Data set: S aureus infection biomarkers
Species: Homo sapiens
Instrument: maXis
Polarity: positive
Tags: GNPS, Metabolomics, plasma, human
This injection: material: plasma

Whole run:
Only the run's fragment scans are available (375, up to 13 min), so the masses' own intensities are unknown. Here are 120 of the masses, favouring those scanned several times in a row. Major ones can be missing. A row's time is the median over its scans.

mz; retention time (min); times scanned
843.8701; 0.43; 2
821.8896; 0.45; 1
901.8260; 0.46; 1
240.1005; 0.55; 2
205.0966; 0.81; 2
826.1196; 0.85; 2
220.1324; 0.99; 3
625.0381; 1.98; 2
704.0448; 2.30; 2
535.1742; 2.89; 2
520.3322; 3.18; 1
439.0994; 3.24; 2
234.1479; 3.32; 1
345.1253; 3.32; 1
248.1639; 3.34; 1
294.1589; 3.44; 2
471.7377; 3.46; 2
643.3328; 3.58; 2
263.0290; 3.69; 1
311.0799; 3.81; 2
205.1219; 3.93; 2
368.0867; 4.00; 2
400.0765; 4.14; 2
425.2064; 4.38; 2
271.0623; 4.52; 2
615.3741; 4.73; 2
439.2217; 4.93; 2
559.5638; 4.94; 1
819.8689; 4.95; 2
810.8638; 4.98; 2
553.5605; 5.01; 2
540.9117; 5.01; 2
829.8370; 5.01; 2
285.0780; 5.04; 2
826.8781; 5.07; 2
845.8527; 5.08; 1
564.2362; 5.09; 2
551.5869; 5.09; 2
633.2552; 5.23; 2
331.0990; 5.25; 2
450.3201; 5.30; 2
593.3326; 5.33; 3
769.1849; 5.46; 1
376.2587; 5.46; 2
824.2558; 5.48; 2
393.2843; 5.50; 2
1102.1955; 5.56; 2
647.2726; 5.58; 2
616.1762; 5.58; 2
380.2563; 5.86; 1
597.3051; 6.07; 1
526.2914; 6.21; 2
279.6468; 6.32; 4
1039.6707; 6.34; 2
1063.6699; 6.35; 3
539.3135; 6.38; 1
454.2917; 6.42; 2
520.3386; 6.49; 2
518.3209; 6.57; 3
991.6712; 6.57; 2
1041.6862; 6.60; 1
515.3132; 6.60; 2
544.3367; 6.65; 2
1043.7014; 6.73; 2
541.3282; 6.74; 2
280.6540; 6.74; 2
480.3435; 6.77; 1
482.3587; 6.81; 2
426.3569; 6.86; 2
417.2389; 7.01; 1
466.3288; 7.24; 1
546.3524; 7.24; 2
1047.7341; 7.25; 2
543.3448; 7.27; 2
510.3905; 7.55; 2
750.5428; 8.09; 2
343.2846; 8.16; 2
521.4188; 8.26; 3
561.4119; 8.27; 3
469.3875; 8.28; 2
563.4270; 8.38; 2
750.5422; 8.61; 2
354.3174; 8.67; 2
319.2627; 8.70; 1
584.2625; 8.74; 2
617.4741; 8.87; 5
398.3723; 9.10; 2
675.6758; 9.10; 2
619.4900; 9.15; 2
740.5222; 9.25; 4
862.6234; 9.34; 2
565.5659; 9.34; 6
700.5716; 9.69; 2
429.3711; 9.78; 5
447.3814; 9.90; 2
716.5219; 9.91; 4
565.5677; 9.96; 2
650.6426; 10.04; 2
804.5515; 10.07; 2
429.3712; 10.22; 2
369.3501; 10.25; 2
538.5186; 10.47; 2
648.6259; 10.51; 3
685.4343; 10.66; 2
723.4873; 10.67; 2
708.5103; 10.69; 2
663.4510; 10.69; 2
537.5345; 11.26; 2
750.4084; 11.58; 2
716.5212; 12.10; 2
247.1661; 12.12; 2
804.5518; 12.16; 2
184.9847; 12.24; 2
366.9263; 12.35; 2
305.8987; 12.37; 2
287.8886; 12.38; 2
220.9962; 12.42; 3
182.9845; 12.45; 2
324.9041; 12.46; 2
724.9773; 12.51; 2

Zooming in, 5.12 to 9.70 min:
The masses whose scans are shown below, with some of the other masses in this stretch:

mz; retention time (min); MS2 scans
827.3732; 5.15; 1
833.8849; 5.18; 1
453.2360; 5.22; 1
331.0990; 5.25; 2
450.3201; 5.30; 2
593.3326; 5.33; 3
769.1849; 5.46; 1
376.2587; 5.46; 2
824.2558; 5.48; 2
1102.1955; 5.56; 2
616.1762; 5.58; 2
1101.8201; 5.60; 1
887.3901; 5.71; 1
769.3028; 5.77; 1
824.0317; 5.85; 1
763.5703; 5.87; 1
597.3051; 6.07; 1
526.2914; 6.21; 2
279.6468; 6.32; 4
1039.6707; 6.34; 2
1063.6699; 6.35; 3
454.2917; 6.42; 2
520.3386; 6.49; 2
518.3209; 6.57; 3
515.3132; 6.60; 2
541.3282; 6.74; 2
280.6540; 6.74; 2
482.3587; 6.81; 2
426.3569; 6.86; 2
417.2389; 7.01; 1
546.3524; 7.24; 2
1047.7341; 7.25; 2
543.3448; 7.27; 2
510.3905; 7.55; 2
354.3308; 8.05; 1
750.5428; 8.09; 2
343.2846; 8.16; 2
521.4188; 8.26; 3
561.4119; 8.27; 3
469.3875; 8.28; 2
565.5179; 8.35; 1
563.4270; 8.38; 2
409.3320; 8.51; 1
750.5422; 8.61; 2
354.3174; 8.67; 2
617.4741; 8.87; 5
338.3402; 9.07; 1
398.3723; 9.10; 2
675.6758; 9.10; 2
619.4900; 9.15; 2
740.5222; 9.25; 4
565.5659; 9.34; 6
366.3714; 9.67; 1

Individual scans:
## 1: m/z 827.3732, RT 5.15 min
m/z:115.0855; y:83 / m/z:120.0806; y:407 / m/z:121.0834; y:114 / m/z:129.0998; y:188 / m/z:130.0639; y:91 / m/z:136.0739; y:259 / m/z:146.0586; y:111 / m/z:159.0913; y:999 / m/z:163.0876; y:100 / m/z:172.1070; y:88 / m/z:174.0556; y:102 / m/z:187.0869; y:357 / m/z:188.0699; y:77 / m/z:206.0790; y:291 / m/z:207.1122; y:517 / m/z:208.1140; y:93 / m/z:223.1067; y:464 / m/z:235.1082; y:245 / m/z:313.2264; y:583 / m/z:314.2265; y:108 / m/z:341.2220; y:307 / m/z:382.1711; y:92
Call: Small ions: 130.0639 C9H8N+, 120.0806 C8H10N+, 115.0855 C5H11N2O+. No confident formula. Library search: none.

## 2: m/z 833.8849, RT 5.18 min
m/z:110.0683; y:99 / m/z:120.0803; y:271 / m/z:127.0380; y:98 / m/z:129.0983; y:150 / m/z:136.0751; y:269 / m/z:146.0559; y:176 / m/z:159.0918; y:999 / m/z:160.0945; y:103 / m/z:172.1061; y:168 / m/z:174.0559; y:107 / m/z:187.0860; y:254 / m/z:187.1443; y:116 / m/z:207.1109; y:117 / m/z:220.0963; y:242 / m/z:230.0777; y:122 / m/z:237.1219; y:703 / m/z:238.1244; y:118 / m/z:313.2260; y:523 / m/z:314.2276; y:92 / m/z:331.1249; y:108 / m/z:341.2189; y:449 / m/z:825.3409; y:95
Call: Small ions: 120.0803 C8H10N+. No confident formula. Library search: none.

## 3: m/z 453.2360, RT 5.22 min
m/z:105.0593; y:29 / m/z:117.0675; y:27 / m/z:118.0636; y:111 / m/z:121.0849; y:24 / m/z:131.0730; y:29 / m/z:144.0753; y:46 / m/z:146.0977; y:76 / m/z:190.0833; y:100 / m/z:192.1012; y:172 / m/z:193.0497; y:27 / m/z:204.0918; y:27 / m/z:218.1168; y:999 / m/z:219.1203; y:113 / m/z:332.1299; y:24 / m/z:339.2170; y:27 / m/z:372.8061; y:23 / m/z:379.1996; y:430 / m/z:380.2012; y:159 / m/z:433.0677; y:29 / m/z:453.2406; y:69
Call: [M+H]+ of C26H32N2O5; a weak lead is CCOC(=O)CN1C(=O)C(NC(CCc2ccccc2)C(=O)OCC)CCc2ccccc21 or something close to it. Estimated probability 0.57. Class: Carboxylic acids and derivatives.
Fragment ions: 453.2406 = C26H33N2O5+ (precursor); 379.1996 = C23H27N2O3+ (loss of C3H6O2); 218.1168 = C13H16NO2+; 192.1012 = C11H14NO2+; 118.0636 = C8H8N+

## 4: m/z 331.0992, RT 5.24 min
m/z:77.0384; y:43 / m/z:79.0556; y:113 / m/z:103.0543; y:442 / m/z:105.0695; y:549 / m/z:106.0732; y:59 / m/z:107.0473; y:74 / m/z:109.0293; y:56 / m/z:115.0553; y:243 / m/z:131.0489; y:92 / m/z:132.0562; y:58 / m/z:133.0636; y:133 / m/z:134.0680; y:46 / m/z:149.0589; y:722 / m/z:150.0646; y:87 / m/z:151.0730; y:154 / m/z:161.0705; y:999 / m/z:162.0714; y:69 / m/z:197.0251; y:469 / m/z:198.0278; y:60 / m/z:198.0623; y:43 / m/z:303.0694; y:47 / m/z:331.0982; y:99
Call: Small ions: 105.0695 C8H9+, 103.0543 C8H7+. No confident formula. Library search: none.

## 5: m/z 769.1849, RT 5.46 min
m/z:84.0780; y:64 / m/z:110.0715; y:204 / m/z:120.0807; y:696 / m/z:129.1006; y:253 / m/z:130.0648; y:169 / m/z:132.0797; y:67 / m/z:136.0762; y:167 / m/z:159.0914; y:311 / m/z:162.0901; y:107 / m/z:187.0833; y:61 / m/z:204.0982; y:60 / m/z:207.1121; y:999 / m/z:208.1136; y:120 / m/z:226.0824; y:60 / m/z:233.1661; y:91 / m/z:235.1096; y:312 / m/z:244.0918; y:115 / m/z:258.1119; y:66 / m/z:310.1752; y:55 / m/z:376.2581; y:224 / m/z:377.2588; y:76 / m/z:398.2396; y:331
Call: Small ions: 132.0797 C9H10N+, 130.0648 C9H8N+, 120.0807 C8H10N+. No confident formula. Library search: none.

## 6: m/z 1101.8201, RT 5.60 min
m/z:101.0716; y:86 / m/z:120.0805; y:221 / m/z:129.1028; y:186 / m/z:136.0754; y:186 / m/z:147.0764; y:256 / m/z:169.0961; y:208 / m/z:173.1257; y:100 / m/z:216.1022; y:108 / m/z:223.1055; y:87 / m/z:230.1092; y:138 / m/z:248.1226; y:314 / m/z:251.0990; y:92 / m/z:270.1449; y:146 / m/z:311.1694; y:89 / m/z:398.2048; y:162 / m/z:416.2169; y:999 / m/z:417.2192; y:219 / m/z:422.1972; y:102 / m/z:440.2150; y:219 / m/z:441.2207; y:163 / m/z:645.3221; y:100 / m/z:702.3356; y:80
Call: Small ions: 136.0754 C8H10NO+, 120.0805 C8H10N+. No confident formula. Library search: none.

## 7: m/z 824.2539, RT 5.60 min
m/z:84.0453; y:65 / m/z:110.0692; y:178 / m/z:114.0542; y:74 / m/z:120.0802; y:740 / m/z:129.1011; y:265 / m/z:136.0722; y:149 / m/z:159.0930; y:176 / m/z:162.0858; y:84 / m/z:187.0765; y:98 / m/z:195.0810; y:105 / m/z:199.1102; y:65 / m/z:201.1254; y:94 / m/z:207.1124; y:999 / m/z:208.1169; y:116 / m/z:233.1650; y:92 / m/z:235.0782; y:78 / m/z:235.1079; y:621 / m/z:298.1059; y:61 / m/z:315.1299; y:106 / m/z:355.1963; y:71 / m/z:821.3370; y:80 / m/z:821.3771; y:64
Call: Small ions: 120.0802 C8H10N+, 114.0542 C5H8NO2+. No confident formula. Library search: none.

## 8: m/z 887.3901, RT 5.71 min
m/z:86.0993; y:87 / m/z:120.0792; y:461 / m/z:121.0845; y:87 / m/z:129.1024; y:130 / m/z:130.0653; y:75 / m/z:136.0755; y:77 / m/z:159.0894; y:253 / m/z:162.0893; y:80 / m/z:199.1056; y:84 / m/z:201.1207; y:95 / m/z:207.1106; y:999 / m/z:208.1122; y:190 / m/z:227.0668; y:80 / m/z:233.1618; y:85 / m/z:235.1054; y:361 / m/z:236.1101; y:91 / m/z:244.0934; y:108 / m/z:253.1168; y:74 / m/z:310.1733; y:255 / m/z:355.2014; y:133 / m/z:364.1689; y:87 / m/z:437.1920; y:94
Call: Best ion formula, uncertain: C44H55N8O12+. Estimated probability 0.56.
Fragment ions: 253.1168 = C12H17N2O4+; 244.0934 = C10H10N7O+; 227.0668 = C10H7N6O+; 207.1106 = C9H13N5O+•; 136.0755 = C8H10NO+; 130.0653 = C9H8N+; 129.1024 = C6H13N2O+; 120.0792 = C8H10N+

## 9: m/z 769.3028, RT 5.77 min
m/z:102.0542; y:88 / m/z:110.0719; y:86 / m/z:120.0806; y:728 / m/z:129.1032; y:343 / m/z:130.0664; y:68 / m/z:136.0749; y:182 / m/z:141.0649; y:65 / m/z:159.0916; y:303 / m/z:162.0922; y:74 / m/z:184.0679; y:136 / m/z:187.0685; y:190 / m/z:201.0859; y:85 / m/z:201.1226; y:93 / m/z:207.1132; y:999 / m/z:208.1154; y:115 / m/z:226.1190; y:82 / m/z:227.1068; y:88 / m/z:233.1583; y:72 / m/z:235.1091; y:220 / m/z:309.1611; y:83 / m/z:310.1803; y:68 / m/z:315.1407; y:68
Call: Small ions: 141.0649 C6H9N2O2+, 120.0806 C8H10N+, 102.0542 C4H8NO2+. No confident formula. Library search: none.

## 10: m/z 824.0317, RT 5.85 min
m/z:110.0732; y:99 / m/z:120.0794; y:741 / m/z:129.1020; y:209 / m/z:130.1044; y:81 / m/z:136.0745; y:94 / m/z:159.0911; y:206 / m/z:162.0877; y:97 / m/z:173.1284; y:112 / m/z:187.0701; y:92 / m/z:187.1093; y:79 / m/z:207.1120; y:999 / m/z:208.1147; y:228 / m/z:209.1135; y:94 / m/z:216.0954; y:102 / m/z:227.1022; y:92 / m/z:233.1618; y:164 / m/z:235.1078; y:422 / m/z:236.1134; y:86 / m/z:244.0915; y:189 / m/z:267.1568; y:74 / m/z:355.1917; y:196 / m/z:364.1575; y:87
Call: Small ions: 159.0911 C10H11N2+, 129.1020 C6H13N2O+. No confident formula. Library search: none.

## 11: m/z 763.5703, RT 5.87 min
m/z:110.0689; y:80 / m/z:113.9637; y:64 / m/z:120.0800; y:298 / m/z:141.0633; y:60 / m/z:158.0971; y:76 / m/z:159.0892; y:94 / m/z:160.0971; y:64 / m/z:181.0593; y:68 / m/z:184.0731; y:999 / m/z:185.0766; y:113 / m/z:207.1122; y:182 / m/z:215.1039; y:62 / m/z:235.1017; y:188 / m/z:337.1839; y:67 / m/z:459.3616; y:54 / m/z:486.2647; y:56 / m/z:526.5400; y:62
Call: Small ions: 160.0971 C7H14NO3+, 120.0800 C8H10N+. No confident formula. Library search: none.

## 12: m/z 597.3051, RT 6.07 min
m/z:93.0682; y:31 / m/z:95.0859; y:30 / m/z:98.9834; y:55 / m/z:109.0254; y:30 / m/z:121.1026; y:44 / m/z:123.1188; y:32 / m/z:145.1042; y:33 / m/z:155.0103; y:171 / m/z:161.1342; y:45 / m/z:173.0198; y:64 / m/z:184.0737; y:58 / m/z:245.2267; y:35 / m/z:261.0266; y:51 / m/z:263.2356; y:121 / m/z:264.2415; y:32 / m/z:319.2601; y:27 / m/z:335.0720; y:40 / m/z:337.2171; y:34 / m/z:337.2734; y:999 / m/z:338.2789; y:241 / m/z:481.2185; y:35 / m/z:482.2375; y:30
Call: A weak lead: LPI 18:2, C27H49O12P, [M+H]+. Estimated probability 0.65.
Fragment ions: 337.2734 = C21H37O3+; 263.2356 = C18H31O+; 173.0198 = C3H10O6P+; 155.0103 = C3H8O5P+; 98.9834 = H4O4P+

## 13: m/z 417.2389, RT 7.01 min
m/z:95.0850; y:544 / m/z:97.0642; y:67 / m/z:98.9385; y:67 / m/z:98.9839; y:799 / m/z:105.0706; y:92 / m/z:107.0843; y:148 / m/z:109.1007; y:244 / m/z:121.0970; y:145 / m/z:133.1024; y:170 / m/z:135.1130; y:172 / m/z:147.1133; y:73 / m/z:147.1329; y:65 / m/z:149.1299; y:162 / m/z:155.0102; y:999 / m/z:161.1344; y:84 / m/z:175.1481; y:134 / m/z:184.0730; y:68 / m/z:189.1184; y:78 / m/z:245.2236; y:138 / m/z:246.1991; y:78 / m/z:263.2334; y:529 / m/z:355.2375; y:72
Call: Small ions: 109.1007 C8H13+, 107.0843 C8H11+, 95.0850 C7H11+. No confident formula. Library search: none.

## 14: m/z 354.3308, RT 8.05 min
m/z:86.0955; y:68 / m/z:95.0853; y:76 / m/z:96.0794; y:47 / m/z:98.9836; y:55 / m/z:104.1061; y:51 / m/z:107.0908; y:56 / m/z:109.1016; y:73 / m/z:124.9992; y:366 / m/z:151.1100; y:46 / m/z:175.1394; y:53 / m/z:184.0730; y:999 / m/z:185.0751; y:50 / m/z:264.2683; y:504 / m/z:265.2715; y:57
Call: Small ions: 109.1016 C8H13+, 104.1061 C5H14NO+, 95.0853 C7H11+, 86.0955 C5H12N+. No confident formula. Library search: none.

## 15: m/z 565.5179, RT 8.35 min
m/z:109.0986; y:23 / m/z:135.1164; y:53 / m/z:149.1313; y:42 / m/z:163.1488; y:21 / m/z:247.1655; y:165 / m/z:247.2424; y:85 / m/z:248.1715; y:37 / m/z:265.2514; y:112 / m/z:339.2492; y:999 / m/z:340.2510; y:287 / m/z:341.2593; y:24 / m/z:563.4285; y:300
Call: Best ion formula, uncertain: C36H69O4+. Much of the strong signal is not assigned to this ion.

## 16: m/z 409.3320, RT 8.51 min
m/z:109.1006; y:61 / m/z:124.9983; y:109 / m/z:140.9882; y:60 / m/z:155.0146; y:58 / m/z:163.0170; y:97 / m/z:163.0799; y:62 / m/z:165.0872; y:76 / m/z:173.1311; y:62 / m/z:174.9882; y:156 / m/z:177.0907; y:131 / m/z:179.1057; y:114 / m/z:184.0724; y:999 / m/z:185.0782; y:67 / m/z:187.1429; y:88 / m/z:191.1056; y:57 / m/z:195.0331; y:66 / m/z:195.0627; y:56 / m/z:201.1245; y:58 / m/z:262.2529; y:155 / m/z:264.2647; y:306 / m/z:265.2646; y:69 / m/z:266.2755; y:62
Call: Small ions: 173.1311 C13H17+, 109.1006 C8H13+. No confident formula. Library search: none.

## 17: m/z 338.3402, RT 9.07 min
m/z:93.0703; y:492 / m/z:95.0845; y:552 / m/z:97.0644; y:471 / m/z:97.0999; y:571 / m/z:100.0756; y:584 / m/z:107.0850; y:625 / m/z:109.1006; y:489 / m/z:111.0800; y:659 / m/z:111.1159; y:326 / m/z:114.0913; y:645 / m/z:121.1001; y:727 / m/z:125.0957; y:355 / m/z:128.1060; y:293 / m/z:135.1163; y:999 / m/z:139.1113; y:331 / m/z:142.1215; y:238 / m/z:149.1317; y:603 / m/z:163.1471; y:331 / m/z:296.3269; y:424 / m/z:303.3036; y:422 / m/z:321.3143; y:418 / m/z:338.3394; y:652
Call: Composition C22H44NO+; not identified further. A better scan would help confirm this. Estimated probability 0.91.
Fragment ions: 338.3394 = C22H44NO+ (precursor); 321.3143 = C22H41O+ (loss of NH3); 303.3036 = C22H39+ (loss of H2O + NH3); 163.1471 = C12H19+; 149.1317 = C11H17+; 142.1215 = C8H16NO+ (loss of C14H28); 139.1113 = C9H15O+ (loss of C13H29N); 135.1163 = C10H15+; 128.1060 = C7H14NO+; 125.0957 = C8H13O+; 121.1001 = C9H13+; 114.0913 = C6H12NO+; 111.1159 = C8H15+; 111.0800 = C7H11O+; 109.1006 = C8H13+; 107.0850 = C8H11+; 100.0756 = C5H10NO+; 97.0999 = C7H13+; 97.0644 = C6H9O+; 95.0845 = C7H11+; 93.0703 = C7H9+

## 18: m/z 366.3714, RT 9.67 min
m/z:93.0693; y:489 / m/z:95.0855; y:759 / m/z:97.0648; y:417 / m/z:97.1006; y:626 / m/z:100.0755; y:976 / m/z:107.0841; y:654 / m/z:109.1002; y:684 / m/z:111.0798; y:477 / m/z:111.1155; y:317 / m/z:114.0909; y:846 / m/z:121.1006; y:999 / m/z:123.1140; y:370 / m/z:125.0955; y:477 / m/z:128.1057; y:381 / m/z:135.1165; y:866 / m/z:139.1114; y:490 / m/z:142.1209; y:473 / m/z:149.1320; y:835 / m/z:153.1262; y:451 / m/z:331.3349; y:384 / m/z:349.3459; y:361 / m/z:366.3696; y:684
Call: A weak lead: FA 24:1 amide, C24H47NO, [M+H]+. Estimated probability 0.53.
Fragment ions: 366.3696 = C24H48NO+ (precursor); 349.3459 = C24H45O+ (loss of NH3); 331.3349 = C24H43+ (loss of H2O + NH3); 153.1262 = C10H17O+; 149.1320 = C11H17+; 139.1114 = C9H15O+; 135.1165 = C10H15+; 128.1057 = C7H14NO+; 125.0955 = C8H13O+; 121.1006 = C9H13+; 114.0909 = C6H12NO+; 111.1155 = C8H15+; 111.0798 = C7H11O+; 109.1002 = C8H13+; 107.0841 = C8H11+; 100.0755 = C5H10NO+; 97.1006 = C7H13+; 97.0648 = C6H9O+; 95.0855 = C7H11+; 93.0693 = C7H9+

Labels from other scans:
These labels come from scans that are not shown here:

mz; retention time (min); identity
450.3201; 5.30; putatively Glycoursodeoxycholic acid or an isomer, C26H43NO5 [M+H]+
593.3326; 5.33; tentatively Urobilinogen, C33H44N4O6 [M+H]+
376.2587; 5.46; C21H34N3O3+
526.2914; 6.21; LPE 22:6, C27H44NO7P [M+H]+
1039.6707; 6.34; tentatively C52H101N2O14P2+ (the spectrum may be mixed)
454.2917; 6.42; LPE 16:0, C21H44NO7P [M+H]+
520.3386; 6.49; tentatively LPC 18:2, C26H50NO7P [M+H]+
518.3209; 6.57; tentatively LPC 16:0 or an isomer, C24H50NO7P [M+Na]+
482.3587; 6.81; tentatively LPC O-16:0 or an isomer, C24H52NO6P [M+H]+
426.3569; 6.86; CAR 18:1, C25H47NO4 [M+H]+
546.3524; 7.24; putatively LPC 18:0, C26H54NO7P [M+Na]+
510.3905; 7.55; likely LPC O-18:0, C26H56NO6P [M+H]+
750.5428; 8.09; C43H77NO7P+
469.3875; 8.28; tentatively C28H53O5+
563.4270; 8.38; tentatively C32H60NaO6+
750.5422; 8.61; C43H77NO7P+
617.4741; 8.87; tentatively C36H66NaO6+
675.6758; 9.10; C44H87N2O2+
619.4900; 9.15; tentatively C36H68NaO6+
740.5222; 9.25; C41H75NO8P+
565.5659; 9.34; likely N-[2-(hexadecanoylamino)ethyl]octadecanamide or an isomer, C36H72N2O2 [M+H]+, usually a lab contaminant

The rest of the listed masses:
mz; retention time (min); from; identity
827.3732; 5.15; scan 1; unknown
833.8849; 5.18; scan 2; unknown
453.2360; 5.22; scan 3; tentatively CCOC(=O)CN1C(=O)C(NC(CCc2ccccc2)C(=O)OCC)CCc2ccccc21 or an isomer, C26H32N2O5 [M+H]+
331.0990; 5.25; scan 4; unknown
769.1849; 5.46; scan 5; unknown
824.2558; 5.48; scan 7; unknown
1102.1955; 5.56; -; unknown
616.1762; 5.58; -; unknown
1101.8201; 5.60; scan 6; unknown
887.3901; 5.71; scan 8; tentatively C44H55N8O12+
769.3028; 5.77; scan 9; unknown
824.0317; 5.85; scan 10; unknown
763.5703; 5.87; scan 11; unknown
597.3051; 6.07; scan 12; tentatively LPI 18:2, C27H49O12P [M+H]+
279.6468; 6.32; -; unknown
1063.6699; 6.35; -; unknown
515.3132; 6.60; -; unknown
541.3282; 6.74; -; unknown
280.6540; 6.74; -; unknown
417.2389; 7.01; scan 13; unknown
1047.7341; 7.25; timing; probably [2M+H]+ of the molecule that gives 546.3524 (putatively LPC 18:0)
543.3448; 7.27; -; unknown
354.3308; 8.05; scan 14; unknown
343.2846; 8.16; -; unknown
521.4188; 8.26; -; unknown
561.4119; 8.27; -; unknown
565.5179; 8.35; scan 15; tentatively C36H69O4+ (the spectrum may be mixed)
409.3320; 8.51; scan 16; unknown
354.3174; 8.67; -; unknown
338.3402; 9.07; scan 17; probably C22H44NO+
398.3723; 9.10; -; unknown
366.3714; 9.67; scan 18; tentatively FA 24:1 amide, C24H47NO [M+H]+, usually a lab contaminant

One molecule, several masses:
- At 7.24 min, 2 masses probably come from one molecule, putatively LPC 18:0 (C26H54NO7P): 546.3524 [M+Na]+ and 1047.7341 [2M+H]+.